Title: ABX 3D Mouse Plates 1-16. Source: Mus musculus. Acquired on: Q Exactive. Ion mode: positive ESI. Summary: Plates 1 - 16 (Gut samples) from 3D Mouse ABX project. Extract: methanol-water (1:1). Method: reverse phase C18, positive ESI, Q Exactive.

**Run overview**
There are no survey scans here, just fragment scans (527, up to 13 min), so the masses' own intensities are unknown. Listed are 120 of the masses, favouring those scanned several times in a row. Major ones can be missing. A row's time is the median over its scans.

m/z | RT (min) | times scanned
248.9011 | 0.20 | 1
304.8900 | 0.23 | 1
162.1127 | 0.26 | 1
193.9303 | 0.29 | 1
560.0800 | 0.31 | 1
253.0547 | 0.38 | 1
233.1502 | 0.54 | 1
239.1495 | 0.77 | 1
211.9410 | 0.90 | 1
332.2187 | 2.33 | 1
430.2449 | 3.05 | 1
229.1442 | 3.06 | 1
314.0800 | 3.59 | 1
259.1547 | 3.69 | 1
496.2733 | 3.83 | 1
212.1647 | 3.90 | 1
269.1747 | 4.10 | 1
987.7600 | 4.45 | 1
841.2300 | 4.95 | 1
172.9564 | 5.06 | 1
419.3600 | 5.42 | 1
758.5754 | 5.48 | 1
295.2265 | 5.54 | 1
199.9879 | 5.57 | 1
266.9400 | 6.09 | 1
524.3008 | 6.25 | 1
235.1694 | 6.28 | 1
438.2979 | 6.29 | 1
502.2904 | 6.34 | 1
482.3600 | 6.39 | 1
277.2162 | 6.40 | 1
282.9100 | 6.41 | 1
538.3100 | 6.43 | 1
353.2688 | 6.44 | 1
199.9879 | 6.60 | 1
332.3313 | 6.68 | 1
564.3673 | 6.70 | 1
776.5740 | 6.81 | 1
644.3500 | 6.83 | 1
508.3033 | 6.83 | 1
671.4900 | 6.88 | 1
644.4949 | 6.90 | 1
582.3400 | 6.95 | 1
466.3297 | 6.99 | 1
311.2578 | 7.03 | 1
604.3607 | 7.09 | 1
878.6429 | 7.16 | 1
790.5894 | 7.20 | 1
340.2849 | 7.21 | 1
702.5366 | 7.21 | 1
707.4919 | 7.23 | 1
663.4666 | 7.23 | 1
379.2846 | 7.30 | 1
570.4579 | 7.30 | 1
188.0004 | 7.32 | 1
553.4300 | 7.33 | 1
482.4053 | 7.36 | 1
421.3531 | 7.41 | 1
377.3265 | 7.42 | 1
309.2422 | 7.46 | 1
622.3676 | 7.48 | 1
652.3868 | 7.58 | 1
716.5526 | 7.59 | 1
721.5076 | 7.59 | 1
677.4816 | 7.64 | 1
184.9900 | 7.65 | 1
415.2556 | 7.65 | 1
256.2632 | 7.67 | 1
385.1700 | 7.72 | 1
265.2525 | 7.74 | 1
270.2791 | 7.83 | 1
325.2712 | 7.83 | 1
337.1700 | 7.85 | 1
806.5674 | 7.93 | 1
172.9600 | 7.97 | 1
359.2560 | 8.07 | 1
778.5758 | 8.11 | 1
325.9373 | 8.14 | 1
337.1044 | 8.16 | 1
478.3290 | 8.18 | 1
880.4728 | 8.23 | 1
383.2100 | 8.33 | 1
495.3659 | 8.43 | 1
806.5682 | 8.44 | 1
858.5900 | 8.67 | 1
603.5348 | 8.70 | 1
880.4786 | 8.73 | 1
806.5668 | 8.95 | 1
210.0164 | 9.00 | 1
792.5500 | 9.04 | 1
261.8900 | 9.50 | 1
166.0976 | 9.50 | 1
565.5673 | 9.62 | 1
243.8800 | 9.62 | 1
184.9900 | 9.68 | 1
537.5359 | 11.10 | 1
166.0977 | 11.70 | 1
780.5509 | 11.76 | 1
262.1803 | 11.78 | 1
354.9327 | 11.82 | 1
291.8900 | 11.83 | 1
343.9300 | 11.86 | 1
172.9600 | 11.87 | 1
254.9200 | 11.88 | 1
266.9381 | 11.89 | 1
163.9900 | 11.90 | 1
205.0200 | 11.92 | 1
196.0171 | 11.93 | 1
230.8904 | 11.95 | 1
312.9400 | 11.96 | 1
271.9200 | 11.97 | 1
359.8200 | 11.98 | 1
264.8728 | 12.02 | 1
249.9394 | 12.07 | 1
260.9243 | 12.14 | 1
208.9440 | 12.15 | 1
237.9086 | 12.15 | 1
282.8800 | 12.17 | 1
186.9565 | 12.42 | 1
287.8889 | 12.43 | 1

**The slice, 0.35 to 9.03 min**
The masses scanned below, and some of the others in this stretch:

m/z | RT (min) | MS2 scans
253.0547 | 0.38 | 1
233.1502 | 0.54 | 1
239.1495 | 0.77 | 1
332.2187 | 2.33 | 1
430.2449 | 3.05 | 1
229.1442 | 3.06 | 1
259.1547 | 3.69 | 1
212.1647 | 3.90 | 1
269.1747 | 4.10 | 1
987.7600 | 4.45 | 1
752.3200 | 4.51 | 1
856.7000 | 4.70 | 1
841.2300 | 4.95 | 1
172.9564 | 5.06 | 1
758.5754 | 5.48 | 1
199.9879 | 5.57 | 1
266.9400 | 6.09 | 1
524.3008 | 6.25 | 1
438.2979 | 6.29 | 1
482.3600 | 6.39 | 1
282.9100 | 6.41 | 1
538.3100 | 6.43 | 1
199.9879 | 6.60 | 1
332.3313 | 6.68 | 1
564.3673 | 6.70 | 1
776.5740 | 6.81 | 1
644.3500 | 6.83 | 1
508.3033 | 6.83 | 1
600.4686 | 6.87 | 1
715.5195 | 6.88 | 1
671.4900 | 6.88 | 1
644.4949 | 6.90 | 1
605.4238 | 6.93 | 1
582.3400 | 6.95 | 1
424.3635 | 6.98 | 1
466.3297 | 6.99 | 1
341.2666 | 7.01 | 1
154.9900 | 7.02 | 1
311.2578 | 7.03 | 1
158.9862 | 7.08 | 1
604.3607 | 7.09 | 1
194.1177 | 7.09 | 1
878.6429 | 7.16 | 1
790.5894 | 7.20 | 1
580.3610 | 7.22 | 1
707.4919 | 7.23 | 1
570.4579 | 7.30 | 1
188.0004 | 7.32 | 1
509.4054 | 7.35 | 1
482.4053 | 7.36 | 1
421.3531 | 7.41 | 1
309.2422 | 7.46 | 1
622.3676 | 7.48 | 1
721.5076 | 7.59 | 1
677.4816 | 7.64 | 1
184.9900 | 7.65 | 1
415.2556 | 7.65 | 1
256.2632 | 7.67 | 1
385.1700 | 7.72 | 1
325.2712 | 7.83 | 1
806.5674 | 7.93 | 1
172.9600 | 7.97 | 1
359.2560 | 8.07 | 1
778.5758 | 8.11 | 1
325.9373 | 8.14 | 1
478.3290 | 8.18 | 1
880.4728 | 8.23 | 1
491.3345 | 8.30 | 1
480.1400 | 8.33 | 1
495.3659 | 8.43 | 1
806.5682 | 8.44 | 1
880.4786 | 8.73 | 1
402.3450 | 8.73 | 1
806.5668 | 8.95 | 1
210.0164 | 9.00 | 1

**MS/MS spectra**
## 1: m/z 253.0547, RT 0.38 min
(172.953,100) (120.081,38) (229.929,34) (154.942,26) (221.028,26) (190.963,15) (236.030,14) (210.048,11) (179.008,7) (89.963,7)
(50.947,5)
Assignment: Reads as inorganic or metal-containing ion.

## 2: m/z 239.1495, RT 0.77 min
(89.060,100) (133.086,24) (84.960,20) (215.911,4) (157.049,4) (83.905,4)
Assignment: [M+H]+ of C10H22O6, probably pentaethylene glycol, OCCOCCOCCOCCOCCO. Likely class: Organooxygen compounds.
Annotated peaks:
m/z 133.086 C6H13O3+
m/z 89.060 C4H9O2+
Possible structures for C10H22O6 [M+H]+ (probability):
pentaethylene glycol, OCCOCCOCCOCCOCCO: 0.84
other: 0.16

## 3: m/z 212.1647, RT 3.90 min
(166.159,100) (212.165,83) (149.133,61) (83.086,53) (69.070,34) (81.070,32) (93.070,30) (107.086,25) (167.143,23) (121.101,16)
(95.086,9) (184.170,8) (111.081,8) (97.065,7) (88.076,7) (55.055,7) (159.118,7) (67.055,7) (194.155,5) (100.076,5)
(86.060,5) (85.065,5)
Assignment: Level 3: related to the [M+H-H2O]+ ion of Dodecanedioic acid, O=C(O)CCCCCCCCCCC(=O)O, with +HN -O (-0.9840 Da). Ion formula C12H22NO2+. The link is tentative.
Annotated peaks:
m/z 212.165 C12H22NO2+ precursor
m/z 167.143 C11H19O+ (loss of CH3NO)
m/z 166.159 C11H20N+ (loss of CH2O2)
m/z 159.118 C12H15+ (loss of 2 H2O + NH3)
m/z 149.133 C11H17+ (loss of CH5NO2)
m/z 121.101 C9H13+ (loss of C3H9NO2)
m/z 111.081 C7H11O+
m/z 107.086 C8H11+
m/z 97.065 C6H9O+
m/z 95.086 C7H11+
m/z 93.070 C7H9+
m/z 88.076 C4H10NO+
m/z 85.065 C5H9O+
m/z 83.086 C6H11+
m/z 81.070 C6H9+
m/z 69.070 C5H9+
m/z 67.055 C5H7+
m/z 55.055 C4H7+

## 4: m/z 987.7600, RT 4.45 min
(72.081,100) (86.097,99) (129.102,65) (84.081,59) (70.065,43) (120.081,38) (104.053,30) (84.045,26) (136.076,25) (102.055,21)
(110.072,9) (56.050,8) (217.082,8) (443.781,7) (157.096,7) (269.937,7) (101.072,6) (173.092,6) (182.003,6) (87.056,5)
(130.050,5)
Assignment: Fragments with one fitting formula: 173.092 C7H13N2O3+, 136.076 C8H10NO+, 130.050 C5H8NO3+, 120.081 C8H10N+, 110.072 C5H8N3+, 102.055 C4H8NO2+, 101.072 C4H9N2O+, 87.056 C3H7N2O+, 86.097 C5H12N+, 84.081 C5H10N+, 84.045 C4H6NO+, 72.081 C4H10N+, 70.065 C4H8N+, 56.050 C3H6N+. Commonly read as 136.076 (tyrosine immonium), 120.081 (phenylalanine immonium), 86.097 (leucine or isoleucine immonium), though other structures fit. No confident formula. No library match.

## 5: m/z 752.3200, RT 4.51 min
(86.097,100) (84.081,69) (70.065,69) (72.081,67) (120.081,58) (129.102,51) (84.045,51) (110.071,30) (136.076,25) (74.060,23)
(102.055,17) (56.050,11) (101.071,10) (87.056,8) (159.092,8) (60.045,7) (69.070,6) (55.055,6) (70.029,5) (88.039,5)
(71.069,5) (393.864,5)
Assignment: Ranked ion formulas (unconfirmed): C30H50N5O17+ 0.80. The first would be C30H49N5O17 as [M+H]+. Assuming C30H50N5O17+: fragments: 159.092 C10H11N2+, 136.076 C8H10NO+, 129.102 C6H13N2O+, 120.081 C8H10N+, 110.071 C5H8N3+, 102.055 C4H8NO2+, 101.071 C4H9N2O+, 88.039 C3H6NO2+, 87.056 C3H7N2O+, 86.097 C5H12N+, 84.081 C5H10N+, 84.045 C4H6NO+, 74.060 C3H8NO+, 72.081 C4H10N+, 70.065 C4H8N+, 70.029 C3H4NO+, 69.070 C5H9+, 60.045 C2H6NO+, 56.050 C3H6N+, 55.055 C4H7+. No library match.

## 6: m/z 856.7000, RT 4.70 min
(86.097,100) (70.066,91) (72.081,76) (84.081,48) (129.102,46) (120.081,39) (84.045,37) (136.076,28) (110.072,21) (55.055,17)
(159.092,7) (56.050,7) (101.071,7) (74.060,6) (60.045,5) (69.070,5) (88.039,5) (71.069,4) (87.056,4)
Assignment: Fragments with one fitting formula: 159.092 C10H11N2+, 136.076 C8H10NO+, 129.102 C6H13N2O+, 120.081 C8H10N+, 110.072 C5H8N3+, 101.071 C4H9N2O+, 86.097 C5H12N+, 84.081 C5H10N+, 84.045 C4H6NO+, 74.060 C3H8NO+, 72.081 C4H10N+, 70.066 C4H8N+, 69.070 C5H9+, 60.045 C2H6NO+, 56.050 C3H6N+, 55.055 C4H7+. Commonly read as 136.076 (tyrosine immonium), 120.081 (phenylalanine immonium), 110.072 (histidine immonium), though other structures fit. No confident formula. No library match.

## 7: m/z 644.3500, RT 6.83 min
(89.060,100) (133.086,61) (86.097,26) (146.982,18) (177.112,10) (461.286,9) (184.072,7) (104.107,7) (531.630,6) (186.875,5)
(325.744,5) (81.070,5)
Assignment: Fragments with one fitting formula: 133.086 C6H13O3+, 104.107 C5H14NO+, 89.060 C4H9O2+, 86.097 C5H12N+. Commonly read as 133.086 (polyethylene glycol unit), 89.060 (polyethylene glycol unit), though other structures fit. No confident formula. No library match.

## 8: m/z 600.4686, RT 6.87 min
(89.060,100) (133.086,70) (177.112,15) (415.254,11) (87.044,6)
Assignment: Likely Polidocanol, CCCCCCCCCCCCOCCOCCOCCOCCOCCOCCOCCOCCOCCO or a close isomer (C30H62O10, [M+NH4]+).
Annotated peaks:
m/z 415.254 C18H39O10+
m/z 177.112 C8H17O4+
m/z 133.086 C6H13O3+
m/z 89.060 C4H9O2+
m/z 87.044 C4H7O2+

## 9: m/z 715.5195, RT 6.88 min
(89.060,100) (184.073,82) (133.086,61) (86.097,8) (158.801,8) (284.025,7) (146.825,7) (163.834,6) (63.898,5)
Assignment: Fragments with one fitting formula: 133.086 C6H13O3+, 89.060 C4H9O2+, 86.097 C5H12N+. Commonly read as 133.086 (polyethylene glycol unit), 89.060 (polyethylene glycol unit), though other structures fit. No confident formula. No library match.

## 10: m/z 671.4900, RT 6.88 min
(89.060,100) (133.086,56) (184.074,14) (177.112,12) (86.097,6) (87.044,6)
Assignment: Fragments with one fitting formula: 133.086 C6H13O3+, 89.060 C4H9O2+, 87.044 C4H7O2+, 86.097 C5H12N+. Commonly read as 133.086 (polyethylene glycol unit), 89.060 (polyethylene glycol unit), though other structures fit. No confident formula. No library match.

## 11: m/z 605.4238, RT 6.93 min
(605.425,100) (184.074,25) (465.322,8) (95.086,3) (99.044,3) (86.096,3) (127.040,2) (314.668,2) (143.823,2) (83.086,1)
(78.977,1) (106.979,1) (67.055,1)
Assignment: Appears at about the same time as scan 8, and the two masses fit one molecule, C30H62O10, as [M+NH4]+ there and [M+Na]+ here. Going by this scan only: Fragments with one fitting formula: 127.040 C6H7O3+, 99.044 C5H7O2+, 95.086 C7H11+, 86.096 C5H12N+, 83.086 C6H11+, 67.055 C5H7+. No confident formula. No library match.

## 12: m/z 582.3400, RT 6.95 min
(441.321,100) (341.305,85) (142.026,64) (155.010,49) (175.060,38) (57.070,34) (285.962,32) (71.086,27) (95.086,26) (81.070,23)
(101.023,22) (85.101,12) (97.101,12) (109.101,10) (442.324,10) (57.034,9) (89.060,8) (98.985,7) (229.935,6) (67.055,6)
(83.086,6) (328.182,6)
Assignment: A weak lead: PE 22:1;O2, C27H52NO10P, [M+H]+.
Annotated peaks:
m/z 441.321 C25H45O6+
m/z 341.305 C21H41O3+
m/z 229.935 C2HNO10P+
m/z 175.060 C7H11O5+
m/z 155.010 C3H8O5P+
m/z 142.026 C2H9NO4P+
m/z 109.101 C8H13+
m/z 101.023 C4H5O3+
m/z 98.985 H4O4P+
m/z 97.101 C7H13+
m/z 95.086 C7H11+
m/z 89.060 C4H9O2+
m/z 85.101 C6H13+
m/z 83.086 C6H11+
m/z 81.070 C6H9+
m/z 71.086 C5H11+
m/z 67.055 C5H7+
m/z 57.070 C4H9+
m/z 57.034 C3H5O+

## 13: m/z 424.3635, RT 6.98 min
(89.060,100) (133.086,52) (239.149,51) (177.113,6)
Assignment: Likely Laureth-5, CCCCCCCCCCCCOCCOCCOCCOCCOCCO or a close isomer (C22H46O6, [M+NH4]+).
Annotated peaks:
m/z 239.149 C10H23O6+
Possible structures for C22H46O6 [M+NH4]+ (probability):
Laureth-5, CCCCCCCCCCCCOCCOCCOCCOCCOCCO: 0.49
CCCCCCCCCCC(C)OCCOCCOCCOCCOCCO: 0.17
CCCCCCCCCC(CC)OCCOCCOCCOCCOCCO: 0.09
CCCCCCCC(CCCC)OCCOCCOCCOCCOCCO: 0.04
other: 0.21

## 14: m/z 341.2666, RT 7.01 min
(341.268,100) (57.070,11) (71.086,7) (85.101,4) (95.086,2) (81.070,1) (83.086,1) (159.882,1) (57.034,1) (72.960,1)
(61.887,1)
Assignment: [M+Na]+ of C18H38O4; a weak lead is Triethylene Glycol Monododecyl Ether, CCCCCCCCCCCCOCCOCCOCCO or something close to it. Another ion of the same compound would help confirm this.
Annotated peaks:
m/z 341.268 C18H38NaO4+ precursor
m/z 95.086 C7H11+
m/z 85.101 C6H13+
m/z 83.086 C6H11+
m/z 81.070 C6H9+
m/z 71.086 C5H11+
m/z 57.070 C4H9+
m/z 57.034 C3H5O+

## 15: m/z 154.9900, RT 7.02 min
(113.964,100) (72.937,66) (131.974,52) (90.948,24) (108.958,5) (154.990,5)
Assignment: Reads as inorganic or metal-containing ion.

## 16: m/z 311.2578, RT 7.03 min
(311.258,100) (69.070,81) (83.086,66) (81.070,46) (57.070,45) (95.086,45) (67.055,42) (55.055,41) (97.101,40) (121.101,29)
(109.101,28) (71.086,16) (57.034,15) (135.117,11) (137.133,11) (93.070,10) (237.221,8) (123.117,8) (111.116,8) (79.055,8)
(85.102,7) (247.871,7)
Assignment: Ion C19H35O3+, likely [M+H-H2O]+ of C19H36O4; structure open.
Annotated peaks:
m/z 311.258 C19H35O3+ precursor
m/z 237.221 C16H29O+ (loss of C3H6O2)
m/z 137.133 C10H17+
m/z 135.117 C10H15+
m/z 123.117 C9H15+
m/z 121.101 C9H13+
m/z 111.116 C8H15+
m/z 109.101 C8H13+
m/z 97.101 C7H13+
m/z 95.086 C7H11+
m/z 93.070 C7H9+
m/z 85.102 C6H13+
m/z 83.086 C6H11+
m/z 81.070 C6H9+
m/z 79.055 C6H7+
m/z 71.086 C5H11+
m/z 69.070 C5H9+
m/z 67.055 C5H7+
m/z 57.070 C4H9+
m/z 57.034 C3H5O+
m/z 55.055 C4H7+

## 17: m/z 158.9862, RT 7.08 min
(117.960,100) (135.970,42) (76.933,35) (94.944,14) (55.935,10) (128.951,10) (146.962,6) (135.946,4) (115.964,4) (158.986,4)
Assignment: Reads as inorganic or metal-containing ion.

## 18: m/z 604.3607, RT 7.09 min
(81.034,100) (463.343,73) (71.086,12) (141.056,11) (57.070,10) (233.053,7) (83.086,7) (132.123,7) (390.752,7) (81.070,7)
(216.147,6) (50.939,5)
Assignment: Composition C30H55NO9P+; not identified further.
Annotated peaks:
m/z 463.343 C28H47O5+
m/z 141.056 C7H9O3+
m/z 83.086 C6H11+
m/z 81.070 C6H9+
m/z 81.034 C5H5O+
m/z 71.086 C5H11+
m/z 57.070 C4H9+

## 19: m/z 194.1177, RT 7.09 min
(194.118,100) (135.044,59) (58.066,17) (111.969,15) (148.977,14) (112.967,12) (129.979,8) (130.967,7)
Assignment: Ion C11H16NO2+, likely [M]+ of C11H16NO2; structure open.
Annotated peaks:
m/z 194.118 C11H16NO2+ precursor
m/z 135.044 C8H7O2+ (loss of C3H9N)
m/z 58.066 C3H8N+
Possible structures for C11H16NO2 [M]+ (probability):
(4-carboxyphenyl)methyl-trimethylazanium, C[N+](C)(C)Cc1ccc(C(=O)O)cc1: 0.52
other: 0.48

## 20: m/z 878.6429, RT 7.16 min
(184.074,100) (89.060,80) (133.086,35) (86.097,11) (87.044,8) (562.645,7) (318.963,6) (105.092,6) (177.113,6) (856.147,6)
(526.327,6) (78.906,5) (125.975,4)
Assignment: Fragments with one fitting formula: 133.086 C6H13O3+, 89.060 C4H9O2+, 87.044 C4H7O2+, 86.097 C5H12N+. Commonly read as 133.086 (polyethylene glycol unit), 89.060 (polyethylene glycol unit), though other structures fit. No confident formula. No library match.

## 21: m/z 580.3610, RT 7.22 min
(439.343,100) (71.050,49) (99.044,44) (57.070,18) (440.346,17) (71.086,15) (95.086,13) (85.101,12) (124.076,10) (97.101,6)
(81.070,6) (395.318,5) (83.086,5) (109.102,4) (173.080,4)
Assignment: Composition C28H55NO9P+; not identified further. Likely class: Glycerophospholipids.
Annotated peaks:
m/z 439.343 C26H47O5+
m/z 395.318 C24H43O4+
m/z 173.080 C8H13O4+
m/z 124.076 C7H10NO+
m/z 109.102 C8H13+
m/z 99.044 C5H7O2+
m/z 97.101 C7H13+
m/z 95.086 C7H11+
m/z 85.101 C6H13+
m/z 83.086 C6H11+
m/z 81.070 C6H9+
m/z 71.086 C5H11+
m/z 71.050 C4H7O+
m/z 57.070 C4H9+

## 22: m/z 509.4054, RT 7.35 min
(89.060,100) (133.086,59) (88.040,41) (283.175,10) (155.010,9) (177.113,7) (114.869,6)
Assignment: Composition C27H57O8+; not identified further. Another ion of the same compound would help confirm this.
Annotated peaks:
m/z 283.175 C12H27O7+

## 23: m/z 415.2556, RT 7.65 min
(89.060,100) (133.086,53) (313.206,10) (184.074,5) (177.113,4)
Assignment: [M+H]+ of C18H38O10; best candidate, uncertain: Nonaethylene glycol, OCCOCCOCCOCCOCCOCCOCCOCCOCCO. Likely class: Organooxygen compounds.
Annotated peaks:
m/z 177.113 C8H17O4+
m/z 133.086 C6H13O3+
m/z 89.060 C4H9O2+
Possible structures for C18H38O10 [M+H]+ (probability):
Nonaethylene glycol, OCCOCCOCCOCCOCCOCCOCCOCCOCCO: 0.69
other: 0.31

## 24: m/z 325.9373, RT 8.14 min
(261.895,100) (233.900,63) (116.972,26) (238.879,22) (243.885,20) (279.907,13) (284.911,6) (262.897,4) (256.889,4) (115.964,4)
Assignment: Reads as inorganic or metal-containing ion.

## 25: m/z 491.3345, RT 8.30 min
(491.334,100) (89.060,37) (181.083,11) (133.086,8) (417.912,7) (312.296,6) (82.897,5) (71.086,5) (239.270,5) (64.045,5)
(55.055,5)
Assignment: Best ion formula, uncertain: C27H48NaO6+.
Annotated peaks:
m/z 491.334 C27H48NaO6+ precursor
m/z 181.083 C8H14NaO3+
m/z 71.086 C5H11+
m/z 55.055 C4H7+

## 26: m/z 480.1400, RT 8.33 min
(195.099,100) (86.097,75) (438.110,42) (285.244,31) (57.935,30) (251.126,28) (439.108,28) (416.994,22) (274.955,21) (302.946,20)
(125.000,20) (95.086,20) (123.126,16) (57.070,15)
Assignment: Fragments with one fitting formula: 95.086 C7H11+, 86.097 C5H12N+, 57.070 C4H9+. Commonly read as 86.097 (leucine or isoleucine immonium), though other structures fit. No confident formula. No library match.

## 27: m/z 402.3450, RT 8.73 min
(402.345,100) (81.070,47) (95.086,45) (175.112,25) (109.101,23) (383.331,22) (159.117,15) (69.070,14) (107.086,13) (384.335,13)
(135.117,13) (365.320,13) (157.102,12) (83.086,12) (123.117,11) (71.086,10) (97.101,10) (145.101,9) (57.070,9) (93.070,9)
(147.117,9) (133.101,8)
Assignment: Ion C27H45O2+, likely [M+H]+ of C27H44O2; structure open. Likely class: Steroids and steroid derivatives. What was isolated is the M+1 isotope of that ion.

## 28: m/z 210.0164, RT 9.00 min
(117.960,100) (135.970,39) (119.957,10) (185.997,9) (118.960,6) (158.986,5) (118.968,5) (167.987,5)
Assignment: Reads as inorganic or metal-containing ion.

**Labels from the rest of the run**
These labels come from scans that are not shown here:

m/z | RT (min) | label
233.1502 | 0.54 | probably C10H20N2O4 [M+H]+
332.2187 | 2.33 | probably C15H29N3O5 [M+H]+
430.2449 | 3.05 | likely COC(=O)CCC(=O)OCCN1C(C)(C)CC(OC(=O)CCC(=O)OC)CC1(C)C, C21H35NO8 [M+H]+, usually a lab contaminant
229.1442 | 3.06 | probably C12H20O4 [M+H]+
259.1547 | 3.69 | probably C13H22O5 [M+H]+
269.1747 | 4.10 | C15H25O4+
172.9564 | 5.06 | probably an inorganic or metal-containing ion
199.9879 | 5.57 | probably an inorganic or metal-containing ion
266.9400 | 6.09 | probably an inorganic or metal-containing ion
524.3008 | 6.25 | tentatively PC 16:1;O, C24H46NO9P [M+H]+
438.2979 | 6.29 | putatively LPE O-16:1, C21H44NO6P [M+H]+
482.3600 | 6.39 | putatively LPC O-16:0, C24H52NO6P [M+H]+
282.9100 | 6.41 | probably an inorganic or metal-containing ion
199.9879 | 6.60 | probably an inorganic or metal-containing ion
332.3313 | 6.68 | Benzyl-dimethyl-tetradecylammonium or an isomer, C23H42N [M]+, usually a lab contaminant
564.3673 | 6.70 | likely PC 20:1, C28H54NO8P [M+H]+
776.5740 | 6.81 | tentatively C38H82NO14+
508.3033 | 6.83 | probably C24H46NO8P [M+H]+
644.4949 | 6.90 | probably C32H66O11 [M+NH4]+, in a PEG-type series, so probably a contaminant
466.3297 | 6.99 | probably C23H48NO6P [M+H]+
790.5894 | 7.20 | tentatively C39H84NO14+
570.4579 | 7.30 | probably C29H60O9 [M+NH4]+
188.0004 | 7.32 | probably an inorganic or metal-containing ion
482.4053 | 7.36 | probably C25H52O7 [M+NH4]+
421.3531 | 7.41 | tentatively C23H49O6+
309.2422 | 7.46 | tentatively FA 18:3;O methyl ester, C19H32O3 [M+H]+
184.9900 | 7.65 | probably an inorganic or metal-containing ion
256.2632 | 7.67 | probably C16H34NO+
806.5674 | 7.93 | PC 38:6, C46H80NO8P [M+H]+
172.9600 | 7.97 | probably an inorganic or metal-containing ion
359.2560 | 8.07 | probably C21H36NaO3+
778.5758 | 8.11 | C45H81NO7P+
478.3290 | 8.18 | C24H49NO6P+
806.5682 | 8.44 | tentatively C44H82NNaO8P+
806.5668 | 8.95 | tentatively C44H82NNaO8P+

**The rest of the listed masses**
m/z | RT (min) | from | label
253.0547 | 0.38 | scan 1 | probably an inorganic or metal-containing ion
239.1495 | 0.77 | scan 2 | likely pentaethylene glycol, C10H22O6 [M+H]+, usually a lab contaminant
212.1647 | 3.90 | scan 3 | C12H22NO2+
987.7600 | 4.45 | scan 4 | unlabelled
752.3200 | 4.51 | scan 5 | unlabelled
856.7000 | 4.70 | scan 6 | unlabelled
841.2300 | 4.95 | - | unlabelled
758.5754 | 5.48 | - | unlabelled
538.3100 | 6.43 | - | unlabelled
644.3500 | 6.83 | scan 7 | unlabelled
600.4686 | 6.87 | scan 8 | likely Polidocanol or an isomer, C30H62O10 [M+NH4]+, usually a lab contaminant
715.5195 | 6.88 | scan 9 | unlabelled
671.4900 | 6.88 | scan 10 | unlabelled
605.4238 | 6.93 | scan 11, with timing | probably [M+Na]+ of the molecule that gives 600.4686 (likely Polidocanol or an isomer), usually a lab contaminant
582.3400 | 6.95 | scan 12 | tentatively PE 22:1;O2, C27H52NO10P [M+H]+
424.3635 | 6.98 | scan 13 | likely Laureth-5 or an isomer, C22H46O6 [M+NH4]+, usually a lab contaminant
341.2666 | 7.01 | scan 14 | tentatively Triethylene Glycol Monododecyl Ether or an isomer, C18H38O4 [M+Na]+, usually a lab contaminant
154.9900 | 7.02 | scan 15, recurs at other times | probably an inorganic or metal-containing ion (perhaps background, or a peak's tail)
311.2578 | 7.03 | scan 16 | probably C19H36O4 [M+H-H2O]+
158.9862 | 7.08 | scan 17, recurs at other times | probably an inorganic or metal-containing ion (perhaps background, or a peak's tail)
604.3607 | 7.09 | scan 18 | C30H55NO9P+
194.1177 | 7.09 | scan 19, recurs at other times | probably C11H16NO2 [M]+ (perhaps background, or a peak's tail)
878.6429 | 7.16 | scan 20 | unlabelled
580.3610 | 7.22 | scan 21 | C28H55NO9P+
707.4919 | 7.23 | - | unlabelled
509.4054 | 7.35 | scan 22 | probably C27H57O8+
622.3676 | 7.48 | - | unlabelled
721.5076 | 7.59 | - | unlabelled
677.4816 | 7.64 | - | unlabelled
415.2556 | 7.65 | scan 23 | tentatively Nonaethylene glycol, C18H38O10 [M+H]+, usually a lab contaminant
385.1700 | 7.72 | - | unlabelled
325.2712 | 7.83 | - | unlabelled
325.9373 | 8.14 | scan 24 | probably an inorganic or metal-containing ion
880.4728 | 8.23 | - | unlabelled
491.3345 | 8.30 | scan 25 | tentatively C27H48NaO6+
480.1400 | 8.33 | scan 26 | unlabelled
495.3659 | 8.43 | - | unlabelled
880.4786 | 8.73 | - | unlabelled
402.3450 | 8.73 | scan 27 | perhaps an isotope peak of C27H45O2+
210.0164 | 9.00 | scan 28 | probably an inorganic or metal-containing ion

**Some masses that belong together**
- At 6.87 min, 2 masses probably come from one molecule, likely Polidocanol or an isomer (C30H62O10), usually a lab contaminant: 600.4686 [M+NH4]+ and 605.4238 [M+Na]+.